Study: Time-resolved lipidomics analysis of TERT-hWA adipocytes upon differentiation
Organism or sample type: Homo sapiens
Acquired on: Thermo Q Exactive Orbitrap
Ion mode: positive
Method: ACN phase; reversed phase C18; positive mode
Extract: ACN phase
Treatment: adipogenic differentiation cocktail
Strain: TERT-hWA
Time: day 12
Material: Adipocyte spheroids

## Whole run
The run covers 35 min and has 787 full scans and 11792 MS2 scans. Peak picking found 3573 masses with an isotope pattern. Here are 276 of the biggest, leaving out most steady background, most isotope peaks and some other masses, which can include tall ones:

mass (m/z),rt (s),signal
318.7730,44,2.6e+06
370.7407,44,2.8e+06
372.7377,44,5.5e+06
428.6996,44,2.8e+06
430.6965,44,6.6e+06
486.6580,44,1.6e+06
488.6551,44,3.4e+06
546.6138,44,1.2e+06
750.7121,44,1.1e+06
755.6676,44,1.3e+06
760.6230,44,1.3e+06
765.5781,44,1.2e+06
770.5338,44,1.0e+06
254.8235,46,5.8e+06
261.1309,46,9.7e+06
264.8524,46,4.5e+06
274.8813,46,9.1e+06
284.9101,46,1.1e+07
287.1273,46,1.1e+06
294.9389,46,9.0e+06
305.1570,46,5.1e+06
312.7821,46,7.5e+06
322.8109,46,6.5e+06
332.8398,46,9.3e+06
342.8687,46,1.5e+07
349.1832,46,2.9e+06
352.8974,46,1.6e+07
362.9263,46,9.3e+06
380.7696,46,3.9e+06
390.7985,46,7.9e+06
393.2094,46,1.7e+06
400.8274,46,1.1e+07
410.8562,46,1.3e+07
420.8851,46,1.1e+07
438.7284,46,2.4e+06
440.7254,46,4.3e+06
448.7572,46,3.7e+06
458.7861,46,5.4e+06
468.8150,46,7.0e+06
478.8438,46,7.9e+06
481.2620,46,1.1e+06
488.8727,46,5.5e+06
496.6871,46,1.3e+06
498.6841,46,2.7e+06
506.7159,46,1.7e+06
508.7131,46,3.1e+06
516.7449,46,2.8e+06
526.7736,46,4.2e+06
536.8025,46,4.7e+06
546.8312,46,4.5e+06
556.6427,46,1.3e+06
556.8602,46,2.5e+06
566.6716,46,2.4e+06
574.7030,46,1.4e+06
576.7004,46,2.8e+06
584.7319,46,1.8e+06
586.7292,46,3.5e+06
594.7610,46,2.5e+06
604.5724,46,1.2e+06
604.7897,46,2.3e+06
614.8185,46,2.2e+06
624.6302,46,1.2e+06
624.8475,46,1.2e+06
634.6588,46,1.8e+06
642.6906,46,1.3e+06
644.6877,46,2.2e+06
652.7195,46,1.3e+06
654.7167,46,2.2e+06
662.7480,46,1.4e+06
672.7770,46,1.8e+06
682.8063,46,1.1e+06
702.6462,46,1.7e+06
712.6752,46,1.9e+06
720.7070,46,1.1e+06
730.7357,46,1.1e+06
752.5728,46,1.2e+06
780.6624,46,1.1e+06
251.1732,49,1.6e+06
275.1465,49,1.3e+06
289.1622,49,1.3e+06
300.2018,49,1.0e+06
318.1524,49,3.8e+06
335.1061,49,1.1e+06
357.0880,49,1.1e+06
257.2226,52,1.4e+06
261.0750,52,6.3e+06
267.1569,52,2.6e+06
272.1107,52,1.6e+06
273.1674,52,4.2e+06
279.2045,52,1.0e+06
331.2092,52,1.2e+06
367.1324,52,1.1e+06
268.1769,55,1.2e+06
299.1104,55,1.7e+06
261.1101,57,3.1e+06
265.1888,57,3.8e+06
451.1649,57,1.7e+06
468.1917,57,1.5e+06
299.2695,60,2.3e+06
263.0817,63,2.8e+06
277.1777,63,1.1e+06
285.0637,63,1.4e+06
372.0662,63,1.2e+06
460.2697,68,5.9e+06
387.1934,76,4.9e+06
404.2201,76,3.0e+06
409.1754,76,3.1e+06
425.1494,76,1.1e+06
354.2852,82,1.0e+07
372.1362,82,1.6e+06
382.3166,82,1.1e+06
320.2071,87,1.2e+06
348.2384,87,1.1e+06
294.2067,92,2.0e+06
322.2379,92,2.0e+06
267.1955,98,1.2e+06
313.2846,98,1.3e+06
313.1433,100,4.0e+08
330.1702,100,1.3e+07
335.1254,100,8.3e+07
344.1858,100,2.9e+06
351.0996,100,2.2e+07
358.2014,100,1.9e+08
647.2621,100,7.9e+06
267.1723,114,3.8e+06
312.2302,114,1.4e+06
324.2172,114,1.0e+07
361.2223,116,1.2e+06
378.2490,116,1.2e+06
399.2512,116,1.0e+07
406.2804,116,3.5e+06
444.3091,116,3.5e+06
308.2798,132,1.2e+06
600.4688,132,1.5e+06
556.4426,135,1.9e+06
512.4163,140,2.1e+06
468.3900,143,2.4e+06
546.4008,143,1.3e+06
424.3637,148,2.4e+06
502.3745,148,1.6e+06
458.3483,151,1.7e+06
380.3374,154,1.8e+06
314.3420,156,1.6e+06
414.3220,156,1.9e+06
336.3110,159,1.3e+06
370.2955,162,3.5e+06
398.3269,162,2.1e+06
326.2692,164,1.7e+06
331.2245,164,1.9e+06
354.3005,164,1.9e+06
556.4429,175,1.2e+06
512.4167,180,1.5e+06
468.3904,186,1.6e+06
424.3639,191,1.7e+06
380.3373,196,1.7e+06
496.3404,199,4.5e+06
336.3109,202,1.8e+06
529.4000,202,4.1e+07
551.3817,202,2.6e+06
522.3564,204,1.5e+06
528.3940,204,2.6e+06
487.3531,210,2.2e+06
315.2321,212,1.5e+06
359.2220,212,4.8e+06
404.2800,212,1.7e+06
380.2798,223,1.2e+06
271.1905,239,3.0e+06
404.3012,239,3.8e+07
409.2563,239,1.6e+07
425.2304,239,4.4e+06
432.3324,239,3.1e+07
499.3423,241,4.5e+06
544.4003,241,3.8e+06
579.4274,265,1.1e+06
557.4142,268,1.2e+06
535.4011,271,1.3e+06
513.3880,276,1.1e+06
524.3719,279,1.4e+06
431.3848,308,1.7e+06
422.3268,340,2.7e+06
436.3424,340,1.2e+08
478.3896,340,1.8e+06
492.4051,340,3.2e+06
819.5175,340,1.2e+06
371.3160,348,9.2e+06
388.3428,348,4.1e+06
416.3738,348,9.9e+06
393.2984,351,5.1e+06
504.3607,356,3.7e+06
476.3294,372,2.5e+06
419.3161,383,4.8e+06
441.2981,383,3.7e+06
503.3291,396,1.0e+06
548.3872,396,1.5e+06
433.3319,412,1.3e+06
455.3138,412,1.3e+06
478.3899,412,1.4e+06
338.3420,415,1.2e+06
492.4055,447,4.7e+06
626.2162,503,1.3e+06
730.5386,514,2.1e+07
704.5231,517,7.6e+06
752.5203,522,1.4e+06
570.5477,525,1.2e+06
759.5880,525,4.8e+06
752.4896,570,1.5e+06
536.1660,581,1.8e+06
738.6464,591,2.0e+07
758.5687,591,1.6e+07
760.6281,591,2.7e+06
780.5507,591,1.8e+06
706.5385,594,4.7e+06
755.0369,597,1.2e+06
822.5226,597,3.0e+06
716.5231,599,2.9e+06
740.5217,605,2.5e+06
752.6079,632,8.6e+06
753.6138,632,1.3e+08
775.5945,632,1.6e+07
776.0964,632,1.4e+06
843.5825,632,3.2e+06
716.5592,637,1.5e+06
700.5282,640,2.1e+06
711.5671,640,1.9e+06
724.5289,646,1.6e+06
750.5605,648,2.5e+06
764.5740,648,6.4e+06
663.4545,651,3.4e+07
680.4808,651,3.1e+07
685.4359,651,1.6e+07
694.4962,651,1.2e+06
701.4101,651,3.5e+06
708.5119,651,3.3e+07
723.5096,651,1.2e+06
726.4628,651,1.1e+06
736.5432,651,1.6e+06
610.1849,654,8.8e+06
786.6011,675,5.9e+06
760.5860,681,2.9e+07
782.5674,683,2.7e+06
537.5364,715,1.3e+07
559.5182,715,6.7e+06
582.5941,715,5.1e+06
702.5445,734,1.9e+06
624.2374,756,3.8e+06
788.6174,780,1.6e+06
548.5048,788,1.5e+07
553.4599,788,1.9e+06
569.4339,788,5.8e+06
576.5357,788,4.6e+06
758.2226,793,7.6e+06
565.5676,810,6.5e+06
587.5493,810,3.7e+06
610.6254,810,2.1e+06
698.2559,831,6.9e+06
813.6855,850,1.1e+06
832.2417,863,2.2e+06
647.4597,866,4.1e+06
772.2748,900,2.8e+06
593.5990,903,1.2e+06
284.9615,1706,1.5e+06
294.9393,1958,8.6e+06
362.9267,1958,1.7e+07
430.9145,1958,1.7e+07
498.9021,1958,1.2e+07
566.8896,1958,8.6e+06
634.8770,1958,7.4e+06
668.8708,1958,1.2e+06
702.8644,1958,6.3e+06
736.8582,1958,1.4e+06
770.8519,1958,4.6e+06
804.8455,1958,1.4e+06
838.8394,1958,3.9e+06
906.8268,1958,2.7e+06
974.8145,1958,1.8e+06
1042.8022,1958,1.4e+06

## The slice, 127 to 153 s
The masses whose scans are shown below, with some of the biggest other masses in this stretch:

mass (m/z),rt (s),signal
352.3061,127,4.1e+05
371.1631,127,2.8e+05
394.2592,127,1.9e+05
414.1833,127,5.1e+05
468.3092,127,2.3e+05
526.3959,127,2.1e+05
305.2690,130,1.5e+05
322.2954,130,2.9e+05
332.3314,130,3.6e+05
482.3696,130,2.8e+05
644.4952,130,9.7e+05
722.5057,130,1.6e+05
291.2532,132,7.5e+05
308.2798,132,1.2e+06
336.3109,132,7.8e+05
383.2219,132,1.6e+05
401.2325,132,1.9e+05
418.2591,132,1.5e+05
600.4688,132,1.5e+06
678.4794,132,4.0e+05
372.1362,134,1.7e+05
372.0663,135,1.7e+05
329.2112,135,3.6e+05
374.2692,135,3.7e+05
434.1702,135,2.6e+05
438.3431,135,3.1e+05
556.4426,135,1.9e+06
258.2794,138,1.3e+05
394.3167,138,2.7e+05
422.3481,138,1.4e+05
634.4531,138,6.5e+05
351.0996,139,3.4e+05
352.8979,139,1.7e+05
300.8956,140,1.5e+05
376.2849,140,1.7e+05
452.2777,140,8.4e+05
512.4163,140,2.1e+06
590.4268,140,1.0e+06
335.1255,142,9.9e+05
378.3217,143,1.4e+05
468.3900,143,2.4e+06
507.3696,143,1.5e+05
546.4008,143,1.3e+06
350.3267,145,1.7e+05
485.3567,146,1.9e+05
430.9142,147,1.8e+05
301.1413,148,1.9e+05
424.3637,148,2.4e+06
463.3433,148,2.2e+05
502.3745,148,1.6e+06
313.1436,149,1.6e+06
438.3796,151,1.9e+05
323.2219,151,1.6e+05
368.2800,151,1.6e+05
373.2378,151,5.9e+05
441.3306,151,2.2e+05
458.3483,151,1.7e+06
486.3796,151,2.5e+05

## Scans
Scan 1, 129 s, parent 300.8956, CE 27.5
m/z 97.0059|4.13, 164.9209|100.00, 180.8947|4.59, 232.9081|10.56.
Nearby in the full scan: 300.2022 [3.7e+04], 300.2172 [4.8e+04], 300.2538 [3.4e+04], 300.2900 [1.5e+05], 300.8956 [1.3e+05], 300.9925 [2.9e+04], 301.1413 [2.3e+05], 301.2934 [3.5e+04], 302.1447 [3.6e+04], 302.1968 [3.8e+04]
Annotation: Reads as inorganic or metal-containing ion. The spectrum may be mixed.

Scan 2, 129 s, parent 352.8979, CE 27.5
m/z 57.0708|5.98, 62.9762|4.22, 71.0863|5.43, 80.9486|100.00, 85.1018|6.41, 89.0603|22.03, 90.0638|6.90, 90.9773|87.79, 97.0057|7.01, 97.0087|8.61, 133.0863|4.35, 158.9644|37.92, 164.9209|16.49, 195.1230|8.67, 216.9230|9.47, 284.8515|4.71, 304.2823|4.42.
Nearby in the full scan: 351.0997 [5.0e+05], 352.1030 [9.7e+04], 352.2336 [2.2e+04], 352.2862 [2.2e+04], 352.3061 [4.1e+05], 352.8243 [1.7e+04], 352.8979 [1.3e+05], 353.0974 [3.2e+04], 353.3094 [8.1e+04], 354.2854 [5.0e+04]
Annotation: Reads as inorganic or metal-containing ion. The spectrum may be mixed.

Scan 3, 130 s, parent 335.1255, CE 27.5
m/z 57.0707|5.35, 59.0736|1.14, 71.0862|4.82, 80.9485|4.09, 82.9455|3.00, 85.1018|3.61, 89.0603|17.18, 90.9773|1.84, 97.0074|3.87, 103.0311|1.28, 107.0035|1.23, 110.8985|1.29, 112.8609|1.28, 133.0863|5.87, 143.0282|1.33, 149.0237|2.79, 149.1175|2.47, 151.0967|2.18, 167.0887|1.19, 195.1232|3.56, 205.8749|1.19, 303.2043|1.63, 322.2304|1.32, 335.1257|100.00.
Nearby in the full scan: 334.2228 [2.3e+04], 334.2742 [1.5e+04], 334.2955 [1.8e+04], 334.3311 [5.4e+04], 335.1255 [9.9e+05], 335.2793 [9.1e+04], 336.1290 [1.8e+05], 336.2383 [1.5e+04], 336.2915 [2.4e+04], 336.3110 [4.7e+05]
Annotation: Likely Benzyl butyl phthalate, CCCCOC(=O)c1ccccc1C(=O)OCc1ccccc1 or a close isomer (C19H20O4, [M+Na]+). Another ion of the same compound would help confirm this.
Peak formulas, by exact mass:
- 57.0707: C4H9+
- 71.0862: C5H11+
- 85.1018: C6H13+
- 149.0237: C8H5O3+
- 335.1257: C19H20NaO4+ precursor

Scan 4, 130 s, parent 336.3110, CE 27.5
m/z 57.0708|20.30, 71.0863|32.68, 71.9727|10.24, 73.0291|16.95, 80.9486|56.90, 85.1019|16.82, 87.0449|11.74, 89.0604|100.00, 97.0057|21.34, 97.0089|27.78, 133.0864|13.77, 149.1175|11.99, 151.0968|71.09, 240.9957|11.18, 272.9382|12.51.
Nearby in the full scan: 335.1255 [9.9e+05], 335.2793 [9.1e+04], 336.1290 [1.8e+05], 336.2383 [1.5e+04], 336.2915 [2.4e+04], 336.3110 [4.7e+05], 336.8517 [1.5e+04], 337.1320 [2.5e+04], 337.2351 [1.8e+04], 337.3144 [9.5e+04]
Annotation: Likely Triethylene Glycol Monododecyl Ether, CCCCCCCCCCCCOCCOCCOCCO or a close isomer (C18H38O4, [M+NH4]+).
Peak formulas, by exact mass:
- 57.0708: C4H9+
- 71.0863: C5H11+
- 73.0291: C3H5O2+
- 85.1019: C6H13+
- 87.0449: C4H7O2+
- 149.1175: C7H17O3+
- 151.0968: C6H15O4+

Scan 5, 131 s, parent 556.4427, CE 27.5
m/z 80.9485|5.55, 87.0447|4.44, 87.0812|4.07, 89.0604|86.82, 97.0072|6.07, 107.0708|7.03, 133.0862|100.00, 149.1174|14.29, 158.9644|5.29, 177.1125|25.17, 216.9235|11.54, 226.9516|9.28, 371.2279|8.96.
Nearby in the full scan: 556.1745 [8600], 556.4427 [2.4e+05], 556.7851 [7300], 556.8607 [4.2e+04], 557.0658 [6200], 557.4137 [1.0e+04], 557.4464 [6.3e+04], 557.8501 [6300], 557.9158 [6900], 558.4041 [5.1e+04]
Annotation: [M+NH4]+ of C28H58O9; a weak lead is Octaethylene glycol monododecyl ether, CCCCCCCCCCCCOCCOCCOCCOCCOCCOCCOCCOCCO or something close to it. Class: Organooxygen compounds.
Peak formulas, by exact mass:
- 87.0447: C4H7O2+
- 87.0812: C5H11O+
- 89.0604: C4H9O2+
- 107.0708: C4H11O3+
- 133.0862: C6H13O3+
- 149.1174: C7H17O3+
- 177.1125: C8H17O4+
- 371.2279: C16H35O9+

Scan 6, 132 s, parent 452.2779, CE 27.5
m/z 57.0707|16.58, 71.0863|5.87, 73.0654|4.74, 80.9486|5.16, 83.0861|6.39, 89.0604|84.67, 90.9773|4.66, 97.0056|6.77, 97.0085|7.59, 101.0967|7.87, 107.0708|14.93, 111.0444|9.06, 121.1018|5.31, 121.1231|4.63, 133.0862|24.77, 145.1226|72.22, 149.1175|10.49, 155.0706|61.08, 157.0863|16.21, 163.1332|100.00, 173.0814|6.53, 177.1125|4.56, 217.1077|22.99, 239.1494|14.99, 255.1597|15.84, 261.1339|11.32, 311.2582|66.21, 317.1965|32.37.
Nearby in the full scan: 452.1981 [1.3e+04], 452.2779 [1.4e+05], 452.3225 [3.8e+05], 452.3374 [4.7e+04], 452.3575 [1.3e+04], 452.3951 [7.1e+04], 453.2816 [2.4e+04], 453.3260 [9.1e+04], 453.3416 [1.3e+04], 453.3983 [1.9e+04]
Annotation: Ion formula C21H43NO7P+; adduct and structure open. A better scan would help confirm this. The spectrum may be mixed.
Peak formulas, by exact mass:
- 57.0707: C4H9+
- 71.0863: C5H11+
- 73.0654: C4H9O+
- 83.0861: C6H11+
- 89.0604: C4H9O2+
- 97.0056: CH6O3P+
- 101.0967: C6H13O+
- 107.0708: C4H11O3+
- 111.0444: C6H7O2+
- 121.1018: C9H13+
- 133.0862: C6H13O3+
- 145.1226: C8H17O2+
- 149.1175: C7H17O3+
- 155.0706: C8H11O3+
- 157.0863: C8H13O3+
- 163.1332: C8H19O3+
- 173.0814: C8H13O4+
- 177.1125: C8H17O4+
- 255.1597: C14H23O4+
- 311.2582: C19H35O3+

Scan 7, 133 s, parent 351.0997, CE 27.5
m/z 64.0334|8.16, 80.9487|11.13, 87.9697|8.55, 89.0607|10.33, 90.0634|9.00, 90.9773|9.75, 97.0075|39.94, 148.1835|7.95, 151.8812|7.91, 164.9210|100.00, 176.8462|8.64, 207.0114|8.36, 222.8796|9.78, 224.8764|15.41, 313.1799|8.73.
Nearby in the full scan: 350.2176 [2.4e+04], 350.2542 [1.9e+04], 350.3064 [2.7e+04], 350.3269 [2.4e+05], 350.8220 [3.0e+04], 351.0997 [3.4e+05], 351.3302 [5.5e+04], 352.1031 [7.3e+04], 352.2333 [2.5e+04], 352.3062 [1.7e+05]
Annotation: Ion formula C19H20KO4+; adduct and structure open. Another ion of the same compound would help confirm this. Much of the strong signal is not assigned to this ion.

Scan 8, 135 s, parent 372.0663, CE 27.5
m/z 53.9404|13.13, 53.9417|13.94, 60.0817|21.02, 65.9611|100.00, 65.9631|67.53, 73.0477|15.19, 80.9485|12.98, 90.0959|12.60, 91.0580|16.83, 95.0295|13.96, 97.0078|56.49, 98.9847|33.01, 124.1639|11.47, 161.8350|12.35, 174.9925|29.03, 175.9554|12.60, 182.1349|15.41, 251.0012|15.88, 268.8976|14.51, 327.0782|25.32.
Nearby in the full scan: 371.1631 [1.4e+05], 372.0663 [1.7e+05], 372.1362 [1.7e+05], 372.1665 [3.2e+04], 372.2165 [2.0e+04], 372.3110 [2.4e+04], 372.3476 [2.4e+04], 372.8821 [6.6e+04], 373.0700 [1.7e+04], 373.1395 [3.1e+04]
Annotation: Reads as inorganic or metal-containing ion. A better scan would help confirm this. The spectrum may be mixed.

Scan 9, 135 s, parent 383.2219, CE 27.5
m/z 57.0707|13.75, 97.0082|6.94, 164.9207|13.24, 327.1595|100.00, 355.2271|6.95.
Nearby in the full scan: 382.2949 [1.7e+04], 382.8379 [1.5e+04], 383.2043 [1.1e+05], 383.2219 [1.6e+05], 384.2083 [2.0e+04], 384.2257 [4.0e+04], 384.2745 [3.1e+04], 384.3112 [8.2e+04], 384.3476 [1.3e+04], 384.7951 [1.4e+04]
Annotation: Ion formula C24H31O4+; adduct and structure open. Another ion of the same compound would help confirm this.
Peak formulas, by exact mass:
- 57.0707: C4H9+
- 327.1595: C20H23O4+
- 355.2271: C23H31O3+

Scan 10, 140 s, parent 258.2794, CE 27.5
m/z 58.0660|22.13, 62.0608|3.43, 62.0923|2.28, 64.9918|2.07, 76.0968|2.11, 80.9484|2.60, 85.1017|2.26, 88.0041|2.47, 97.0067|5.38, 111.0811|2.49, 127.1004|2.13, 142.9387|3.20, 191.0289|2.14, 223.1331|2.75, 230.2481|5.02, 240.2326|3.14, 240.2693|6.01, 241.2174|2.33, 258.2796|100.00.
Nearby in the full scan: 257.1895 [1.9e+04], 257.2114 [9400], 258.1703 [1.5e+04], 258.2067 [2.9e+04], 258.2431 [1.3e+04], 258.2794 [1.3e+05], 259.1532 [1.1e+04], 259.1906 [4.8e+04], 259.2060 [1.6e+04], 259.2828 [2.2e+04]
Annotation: Ion formula C16H36NO+; adduct and structure open.
Peak formulas, by exact mass:
- 58.0660: C3H8N+
- 62.0608: C2H8NO+
- 85.1017: C6H13+
- 230.2481: C14H32NO+
- 240.2693: C16H34N+
- 258.2796: C16H36NO+ precursor

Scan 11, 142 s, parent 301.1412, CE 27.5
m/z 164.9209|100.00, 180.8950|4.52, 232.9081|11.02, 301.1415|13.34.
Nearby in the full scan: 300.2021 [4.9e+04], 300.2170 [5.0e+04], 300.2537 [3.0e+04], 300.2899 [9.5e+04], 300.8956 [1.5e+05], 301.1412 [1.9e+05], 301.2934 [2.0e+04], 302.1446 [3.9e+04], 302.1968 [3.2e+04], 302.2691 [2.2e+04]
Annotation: Ion formula C16H22NaO4+; adduct and structure open. Another ion of the same compound would help confirm this. Much of the strong signal is not assigned to this ion. The spectrum may be mixed.

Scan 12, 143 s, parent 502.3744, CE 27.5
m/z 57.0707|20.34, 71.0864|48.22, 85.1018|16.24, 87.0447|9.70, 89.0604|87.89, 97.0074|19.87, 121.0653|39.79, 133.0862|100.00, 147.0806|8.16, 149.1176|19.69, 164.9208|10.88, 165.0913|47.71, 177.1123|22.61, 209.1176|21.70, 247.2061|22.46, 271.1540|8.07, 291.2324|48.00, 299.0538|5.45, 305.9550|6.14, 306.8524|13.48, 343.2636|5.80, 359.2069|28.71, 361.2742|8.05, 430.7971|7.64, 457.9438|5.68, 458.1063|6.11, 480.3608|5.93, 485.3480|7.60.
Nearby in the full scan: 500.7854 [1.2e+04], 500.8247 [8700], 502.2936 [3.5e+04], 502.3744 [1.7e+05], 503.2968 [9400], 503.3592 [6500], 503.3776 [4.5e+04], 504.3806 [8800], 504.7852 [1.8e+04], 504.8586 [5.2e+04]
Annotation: [M+NH4]+ of C27H48O7; a weak lead is CCCCCCCCCc1ccc(OCCOCCOCCOCCOCCOCCO)cc1 or something close to it. Class: Phenol ethers.
Ranked candidates for C27H48O7 [M+NH4]+:
- 0.41 CCCCCCCCCc1ccc(OCCOCCOCCOCCOCCOCCO)cc1
- 0.15 CCCCCCC(C)(C)c1ccc(OCCOCCOCCOCCOCCOCCO)cc1
- 0.05 CCCCCCCCCc1ccccc1OCCOCCOCCOCCOCCOCCO
- 0.39 something else
Peak formulas, by exact mass:
- 57.0707: C4H9+
- 71.0864: C5H11+
- 85.1018: C6H13+
- 87.0447: C4H7O2+
- 121.0653: C8H9O+
- 147.0806: C10H11O+
- 149.1176: C7H17O3+
- 165.0913: C10H13O2+
- 209.1176: C12H17O3+
- 247.2061: C17H27O+
- 271.1540: C14H23O5+
- 359.2069: C18H31O7+
- 485.3480: C27H49O7+

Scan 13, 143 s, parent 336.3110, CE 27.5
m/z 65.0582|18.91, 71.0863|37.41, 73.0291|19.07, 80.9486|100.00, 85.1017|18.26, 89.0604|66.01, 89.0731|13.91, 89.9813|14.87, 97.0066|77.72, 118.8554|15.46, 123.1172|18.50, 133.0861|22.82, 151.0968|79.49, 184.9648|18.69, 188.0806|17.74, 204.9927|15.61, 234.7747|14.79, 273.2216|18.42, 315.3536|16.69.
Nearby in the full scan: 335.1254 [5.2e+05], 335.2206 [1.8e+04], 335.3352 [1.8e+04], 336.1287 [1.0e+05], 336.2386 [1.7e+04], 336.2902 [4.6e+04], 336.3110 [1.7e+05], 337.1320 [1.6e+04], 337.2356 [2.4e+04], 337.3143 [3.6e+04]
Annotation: Tentative composition C18H42NO4+. The spectrum may be mixed.

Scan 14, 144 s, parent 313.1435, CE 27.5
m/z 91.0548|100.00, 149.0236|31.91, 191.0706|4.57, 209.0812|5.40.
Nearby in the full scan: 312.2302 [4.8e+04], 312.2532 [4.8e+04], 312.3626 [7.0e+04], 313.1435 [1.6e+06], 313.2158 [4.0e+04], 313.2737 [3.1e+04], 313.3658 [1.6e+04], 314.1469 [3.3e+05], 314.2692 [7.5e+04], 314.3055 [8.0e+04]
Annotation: Likely Benzyl butyl phthalate, CCCCOC(=O)c1ccccc1C(=O)OCc1ccccc1 or a close isomer (C19H20O4, [M+H]+).
Peak formulas, by exact mass:
- 91.0548: C7H7+
- 149.0236: C8H5O3+
- 191.0706: C11H11O3+
- 209.0812: C11H13O4+

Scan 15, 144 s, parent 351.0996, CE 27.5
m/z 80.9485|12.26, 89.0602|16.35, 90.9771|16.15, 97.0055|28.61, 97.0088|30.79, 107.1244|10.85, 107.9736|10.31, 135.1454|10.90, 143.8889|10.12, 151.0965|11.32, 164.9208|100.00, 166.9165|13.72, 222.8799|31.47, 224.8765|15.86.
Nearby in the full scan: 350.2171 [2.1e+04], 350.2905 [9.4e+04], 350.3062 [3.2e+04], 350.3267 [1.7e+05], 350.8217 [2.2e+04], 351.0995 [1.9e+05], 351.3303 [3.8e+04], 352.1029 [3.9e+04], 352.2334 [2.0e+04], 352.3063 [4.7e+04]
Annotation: Ion formula C19H20KO4+; adduct and structure open. Another ion of the same compound would help confirm this. Much of the strong signal is not assigned to this ion.

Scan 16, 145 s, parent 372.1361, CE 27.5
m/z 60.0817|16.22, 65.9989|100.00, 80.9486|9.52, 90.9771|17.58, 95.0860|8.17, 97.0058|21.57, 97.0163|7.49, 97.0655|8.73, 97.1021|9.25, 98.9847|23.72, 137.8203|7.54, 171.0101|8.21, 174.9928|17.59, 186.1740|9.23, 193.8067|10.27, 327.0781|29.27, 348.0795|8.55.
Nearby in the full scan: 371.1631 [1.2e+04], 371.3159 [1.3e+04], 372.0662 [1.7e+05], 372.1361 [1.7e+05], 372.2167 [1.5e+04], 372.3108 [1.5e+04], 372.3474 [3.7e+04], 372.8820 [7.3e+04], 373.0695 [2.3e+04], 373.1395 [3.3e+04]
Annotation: Low-mass fragments fit 97.0655 C6H9O+, 95.0860 C7H11+. The spectrum may be mixed.

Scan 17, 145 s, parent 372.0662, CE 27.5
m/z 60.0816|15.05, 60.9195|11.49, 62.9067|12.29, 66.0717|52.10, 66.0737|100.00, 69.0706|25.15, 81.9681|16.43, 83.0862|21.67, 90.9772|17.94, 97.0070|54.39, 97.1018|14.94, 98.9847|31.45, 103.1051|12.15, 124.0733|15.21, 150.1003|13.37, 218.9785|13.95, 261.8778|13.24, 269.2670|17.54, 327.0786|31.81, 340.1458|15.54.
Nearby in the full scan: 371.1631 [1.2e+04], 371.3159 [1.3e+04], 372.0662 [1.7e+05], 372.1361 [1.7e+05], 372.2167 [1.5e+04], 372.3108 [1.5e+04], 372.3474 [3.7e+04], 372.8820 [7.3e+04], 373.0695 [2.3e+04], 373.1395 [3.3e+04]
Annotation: Reads as inorganic or metal-containing ion. A better scan would help confirm this. The spectrum may be mixed.

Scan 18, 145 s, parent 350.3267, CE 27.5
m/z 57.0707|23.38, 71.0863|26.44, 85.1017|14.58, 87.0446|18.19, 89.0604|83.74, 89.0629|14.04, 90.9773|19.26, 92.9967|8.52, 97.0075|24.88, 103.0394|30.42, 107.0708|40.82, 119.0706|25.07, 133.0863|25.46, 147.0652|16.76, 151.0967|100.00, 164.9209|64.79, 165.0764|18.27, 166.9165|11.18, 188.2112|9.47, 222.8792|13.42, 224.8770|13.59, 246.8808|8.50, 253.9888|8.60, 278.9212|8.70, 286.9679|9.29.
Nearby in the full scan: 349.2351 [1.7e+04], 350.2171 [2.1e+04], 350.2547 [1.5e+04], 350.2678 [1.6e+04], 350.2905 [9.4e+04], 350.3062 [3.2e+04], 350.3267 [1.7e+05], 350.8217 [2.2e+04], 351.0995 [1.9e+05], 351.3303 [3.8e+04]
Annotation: Ion C19H44NO4+, likely [M+NH4]+ of C19H40O4; structure open. The spectrum may be mixed.
Ranked candidates for C19H40O4 [M+NH4]+:
- 0.49 2-[2-(2-tridecoxyethoxy)ethoxy]ethanol, CCCCCCCCCCCCCOCCOCCOCCO
- 0.05 2-[2-(2-tridecan-2-yloxyethoxy)ethoxy]ethanol, CCCCCCCCCCCC(C)OCCOCCOCCO
- 0.46 something else
Peak formulas, by exact mass:
- 57.0707: C4H9+
- 71.0863: C5H11+
- 85.1017: C6H13+
- 87.0446: C4H7O2+
- 103.0394: C4H7O3+
- 107.0708: C4H11O3+
- 119.0706: C5H11O3+
- 151.0967: C6H15O4+

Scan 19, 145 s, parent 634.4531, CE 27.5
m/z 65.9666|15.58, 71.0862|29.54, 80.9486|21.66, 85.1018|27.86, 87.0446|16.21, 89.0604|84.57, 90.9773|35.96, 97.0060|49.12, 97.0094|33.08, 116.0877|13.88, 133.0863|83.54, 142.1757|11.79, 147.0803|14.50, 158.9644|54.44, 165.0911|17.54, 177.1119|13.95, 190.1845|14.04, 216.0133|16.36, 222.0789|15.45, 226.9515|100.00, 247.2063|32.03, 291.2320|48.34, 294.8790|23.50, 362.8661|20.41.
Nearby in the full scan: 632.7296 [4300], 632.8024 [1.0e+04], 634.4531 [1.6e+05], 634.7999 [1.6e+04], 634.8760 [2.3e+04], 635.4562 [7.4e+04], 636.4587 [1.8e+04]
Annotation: Likely Nonoxynol-9, CCCCCCCCCc1ccc(OCCOCCOCCOCCOCCOCCOCCOCCOCCO)cc1 (C33H60O10, [M+NH4]+). Much of the strong signal is not assigned to this ion.

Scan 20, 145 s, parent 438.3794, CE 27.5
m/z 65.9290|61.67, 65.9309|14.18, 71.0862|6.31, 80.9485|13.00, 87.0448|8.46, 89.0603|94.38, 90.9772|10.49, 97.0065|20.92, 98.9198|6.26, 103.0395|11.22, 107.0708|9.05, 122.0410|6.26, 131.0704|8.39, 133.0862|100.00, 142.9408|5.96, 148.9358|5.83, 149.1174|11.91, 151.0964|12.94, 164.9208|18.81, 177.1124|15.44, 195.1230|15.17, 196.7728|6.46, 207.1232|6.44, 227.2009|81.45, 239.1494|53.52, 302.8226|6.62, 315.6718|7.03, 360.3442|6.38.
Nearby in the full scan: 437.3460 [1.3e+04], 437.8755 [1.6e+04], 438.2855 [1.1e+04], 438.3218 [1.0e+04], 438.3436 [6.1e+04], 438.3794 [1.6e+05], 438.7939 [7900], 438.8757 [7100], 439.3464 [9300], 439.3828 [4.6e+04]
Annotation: Ion C23H52NO6+, likely [M+NH4]+ of C23H48O6; structure open. A better scan would help confirm this.
Ranked candidates for C23H48O6 [M+NH4]+:
- 0.25 2-[2-[2-[2-(2-tridecoxyethoxy)ethoxy]ethoxy]ethoxy]ethanol, CCCCCCCCCCCCCOCCOCCOCCOCCOCCO
- 0.04 CCCCCCCCCCCC(C)OCCOCCOCCOCCOCCO (in silico)
- 0.71 something else
Peak formulas, by exact mass:
- 71.0862: C5H11+
- 87.0448: C4H7O2+
- 103.0395: C4H7O3+
- 107.0708: C4H11O3+
- 131.0704: C6H11O3+
- 149.1174: C7H17O3+
- 151.0964: C6H15O4+
- 195.1230: C8H19O5+
- 207.1232: C9H19O5+
- 227.2009: C14H27O2+
- 239.1494: C10H23O6+

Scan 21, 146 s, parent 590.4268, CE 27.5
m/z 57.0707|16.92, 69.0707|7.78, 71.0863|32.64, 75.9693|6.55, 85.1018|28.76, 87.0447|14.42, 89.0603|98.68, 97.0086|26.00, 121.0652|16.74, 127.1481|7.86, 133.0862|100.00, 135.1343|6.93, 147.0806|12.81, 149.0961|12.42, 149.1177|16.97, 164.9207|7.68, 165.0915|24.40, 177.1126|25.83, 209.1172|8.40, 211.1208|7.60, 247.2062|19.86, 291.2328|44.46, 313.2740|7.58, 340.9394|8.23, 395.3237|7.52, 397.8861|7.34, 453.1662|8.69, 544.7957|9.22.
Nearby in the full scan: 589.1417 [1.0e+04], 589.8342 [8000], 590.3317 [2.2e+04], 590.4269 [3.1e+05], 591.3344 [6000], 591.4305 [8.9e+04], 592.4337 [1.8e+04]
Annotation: [M+NH4]+ of C31H56O9; a weak lead is CCCCCCCCCc1ccc(OCCOCCOCCOCCOCCOCCOCCOCCO)cc1 or something close to it. Class: Phenol ethers.
Ranked candidates for C31H56O9 [M+NH4]+:
- 0.42 CCCCCCCCCc1ccc(OCCOCCOCCOCCOCCOCCOCCOCCO)cc1
- 0.07 CCCCCCC(C)(C)c1ccc(OCCOCCOCCOCCOCCOCCOCCOCCO)cc1
- 0.03 CCC(C)CCC(CC)c1ccc(OCCOCCOCCOCCOCCOCCOCCOCCO)cc1
- 0.48 something else
Peak formulas, by exact mass:
- 57.0707: C4H9+
- 69.0707: C5H9+
- 71.0863: C5H11+
- 85.1018: C6H13+
- 87.0447: C4H7O2+
- 121.0652: C8H9O+
- 127.1481: C9H19+
- 147.0806: C10H11O+
- 149.0961: C10H13O+
- 149.1177: C7H17O3+
- 165.0915: C10H13O2+
- 209.1172: C12H17O3+
- 247.2062: C17H27O+
- 291.2328: C19H31O2+
- 313.2740: C19H37O3+

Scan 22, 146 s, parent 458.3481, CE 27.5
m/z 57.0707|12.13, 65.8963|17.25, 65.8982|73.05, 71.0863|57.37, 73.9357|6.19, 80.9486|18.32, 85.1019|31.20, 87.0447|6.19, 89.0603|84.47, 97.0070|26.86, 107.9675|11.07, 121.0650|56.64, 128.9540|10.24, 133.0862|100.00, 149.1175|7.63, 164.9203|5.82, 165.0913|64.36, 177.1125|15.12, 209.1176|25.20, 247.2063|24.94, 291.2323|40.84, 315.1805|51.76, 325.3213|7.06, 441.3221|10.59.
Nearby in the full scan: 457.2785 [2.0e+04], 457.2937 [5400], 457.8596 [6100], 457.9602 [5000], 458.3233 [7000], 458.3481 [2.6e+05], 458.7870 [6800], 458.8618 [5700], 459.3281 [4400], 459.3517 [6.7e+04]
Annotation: [M+NH4]+ of C25H44O6; a weak lead is CCCCCCCCCc1ccc(OCCOCCOCCOCCOCCO)cc1 or something close to it.
Ranked candidates for C25H44O6 [M+NH4]+:
- 0.17 CCCCCCCCCc1ccc(OCCOCCOCCOCCOCCO)cc1
- 0.13 CCCCCCC(C)(C)c1ccc(OCCOCCOCCOCCOCCO)cc1
- 0.70 something else
Peak formulas, by exact mass:
- 57.0707: C4H9+
- 71.0863: C5H11+
- 85.1019: C6H13+
- 87.0447: C4H7O2+
- 121.0650: C8H9O+
- 149.1175: C7H17O3+
- 165.0913: C10H13O2+
- 209.1176: C12H17O3+
- 247.2063: C17H27O+
- 315.1805: C16H27O6+
- 441.3221: C25H45O6+

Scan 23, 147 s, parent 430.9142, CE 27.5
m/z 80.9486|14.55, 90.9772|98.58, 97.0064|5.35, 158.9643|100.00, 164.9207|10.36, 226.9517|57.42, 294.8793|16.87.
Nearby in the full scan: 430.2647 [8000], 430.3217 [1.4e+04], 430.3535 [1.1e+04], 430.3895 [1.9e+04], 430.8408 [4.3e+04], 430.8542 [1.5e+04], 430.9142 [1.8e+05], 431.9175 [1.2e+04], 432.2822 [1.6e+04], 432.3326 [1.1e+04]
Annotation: Reads as salt cluster ion.

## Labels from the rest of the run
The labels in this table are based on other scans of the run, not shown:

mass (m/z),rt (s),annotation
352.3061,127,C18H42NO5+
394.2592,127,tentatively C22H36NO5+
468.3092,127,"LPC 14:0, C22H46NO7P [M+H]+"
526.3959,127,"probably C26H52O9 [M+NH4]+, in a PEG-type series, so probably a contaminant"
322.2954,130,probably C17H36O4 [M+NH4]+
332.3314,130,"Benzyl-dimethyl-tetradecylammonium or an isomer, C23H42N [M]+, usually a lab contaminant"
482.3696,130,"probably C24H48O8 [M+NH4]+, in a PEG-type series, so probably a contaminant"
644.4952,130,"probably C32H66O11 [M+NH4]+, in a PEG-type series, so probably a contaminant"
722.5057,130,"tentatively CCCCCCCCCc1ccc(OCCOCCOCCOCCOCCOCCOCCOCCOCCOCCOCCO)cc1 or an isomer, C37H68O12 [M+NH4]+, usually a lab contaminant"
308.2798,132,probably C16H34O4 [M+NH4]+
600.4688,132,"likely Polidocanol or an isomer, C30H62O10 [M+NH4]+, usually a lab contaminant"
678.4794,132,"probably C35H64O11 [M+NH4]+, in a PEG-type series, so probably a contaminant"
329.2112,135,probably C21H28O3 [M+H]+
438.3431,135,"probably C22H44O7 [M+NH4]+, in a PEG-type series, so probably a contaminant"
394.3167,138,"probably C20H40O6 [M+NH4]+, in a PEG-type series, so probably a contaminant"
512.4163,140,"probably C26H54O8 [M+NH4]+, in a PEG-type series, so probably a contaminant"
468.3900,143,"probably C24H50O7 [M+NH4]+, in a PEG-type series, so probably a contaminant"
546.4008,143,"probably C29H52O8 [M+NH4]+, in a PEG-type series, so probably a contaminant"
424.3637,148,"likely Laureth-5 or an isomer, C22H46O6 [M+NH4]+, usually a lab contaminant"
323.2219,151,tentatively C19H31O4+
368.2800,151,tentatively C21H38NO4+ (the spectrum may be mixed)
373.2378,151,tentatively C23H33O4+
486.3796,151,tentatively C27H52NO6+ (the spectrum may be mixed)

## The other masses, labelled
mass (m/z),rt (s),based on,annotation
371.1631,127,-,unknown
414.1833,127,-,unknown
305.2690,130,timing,probably [M+H]+ of the molecule that gives 322.2954 (C17H36O4)
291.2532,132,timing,probably [M+H]+ of the molecule that gives 308.2798 (C16H34O4)
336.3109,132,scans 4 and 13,"likely Triethylene Glycol Monododecyl Ether or an isomer, C18H38O4 [M+NH4]+, usually a lab contaminant"
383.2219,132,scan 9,probably C24H31O4+
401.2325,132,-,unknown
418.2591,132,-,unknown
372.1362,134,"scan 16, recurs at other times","unknown (perhaps background, or a peak's tail)"
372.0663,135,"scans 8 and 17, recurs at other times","probably an inorganic or metal-containing ion (perhaps background, or a peak's tail)"
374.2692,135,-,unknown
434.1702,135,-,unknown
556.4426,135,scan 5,"tentatively Octaethylene glycol monododecyl ether or an isomer, C28H58O9 [M+NH4]+, usually a lab contaminant"
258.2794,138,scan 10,C16H36NO+
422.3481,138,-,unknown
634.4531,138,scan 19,"likely Nonoxynol-9, C33H60O10 [M+NH4]+ (the spectrum may be mixed), usually a lab contaminant"
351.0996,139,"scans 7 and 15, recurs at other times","probably C19H20KO4+ (the spectrum may be mixed) (perhaps background, or a peak's tail)"
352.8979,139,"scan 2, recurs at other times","probably an inorganic or metal-containing ion (perhaps background, or a peak's tail)"
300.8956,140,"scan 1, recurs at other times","probably an inorganic or metal-containing ion (perhaps background, or a peak's tail)"
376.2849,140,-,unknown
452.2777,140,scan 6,probably C21H43NO7P+ (the spectrum may be mixed)
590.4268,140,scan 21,"tentatively CCCCCCCCCc1ccc(OCCOCCOCCOCCOCCOCCOCCOCCO)cc1 or an isomer, C31H56O9 [M+NH4]+, usually a lab contaminant"
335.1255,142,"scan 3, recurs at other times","likely Benzyl butyl phthalate or an isomer, C19H20O4 [M+Na]+, usually a lab contaminant (perhaps background, or a peak's tail)"
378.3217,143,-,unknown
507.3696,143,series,"likely a PEG-type polymer or detergent, one of a series with steps of C2H4O"
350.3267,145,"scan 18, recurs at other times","probably C19H40O4 [M+NH4]+ (the spectrum may be mixed) (perhaps background, or a peak's tail)"
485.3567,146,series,"likely a PEG-type polymer or detergent, one of a series with steps of C2H4O"
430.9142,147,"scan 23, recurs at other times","probably a salt cluster ion (perhaps background, or a peak's tail)"
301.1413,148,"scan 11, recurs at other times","probably C16H22NaO4+ (the spectrum may be mixed) (perhaps background, or a peak's tail)"
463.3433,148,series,"likely a PEG-type polymer or detergent, one of a series with steps of C2H4O"
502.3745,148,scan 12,"tentatively CCCCCCCCCc1ccc(OCCOCCOCCOCCOCCOCCO)cc1 or an isomer, C27H48O7 [M+NH4]+, usually a lab contaminant"
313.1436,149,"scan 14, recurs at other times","likely Benzyl butyl phthalate or an isomer, C19H20O4 [M+H]+, usually a lab contaminant (perhaps background, or a peak's tail)"
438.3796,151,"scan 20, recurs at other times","probably C23H48O6 [M+NH4]+ (perhaps background, or a peak's tail)"
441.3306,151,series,"likely a PEG-type polymer or detergent, one of a series with steps of C2H4O"
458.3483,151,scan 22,"tentatively CCCCCCCCCc1ccc(OCCOCCOCCOCCOCCO)cc1 or an isomer, C25H44O6 [M+NH4]+, usually a lab contaminant"

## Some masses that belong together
- At 130 s, 2 masses probably come from one molecule, C17H36O4: 322.2954 [M+NH4]+ and 305.2690 [M+H]+.
- At 132 s, 2 masses probably come from one molecule, C16H34O4: 308.2798 [M+NH4]+ and 291.2532 [M+H]+.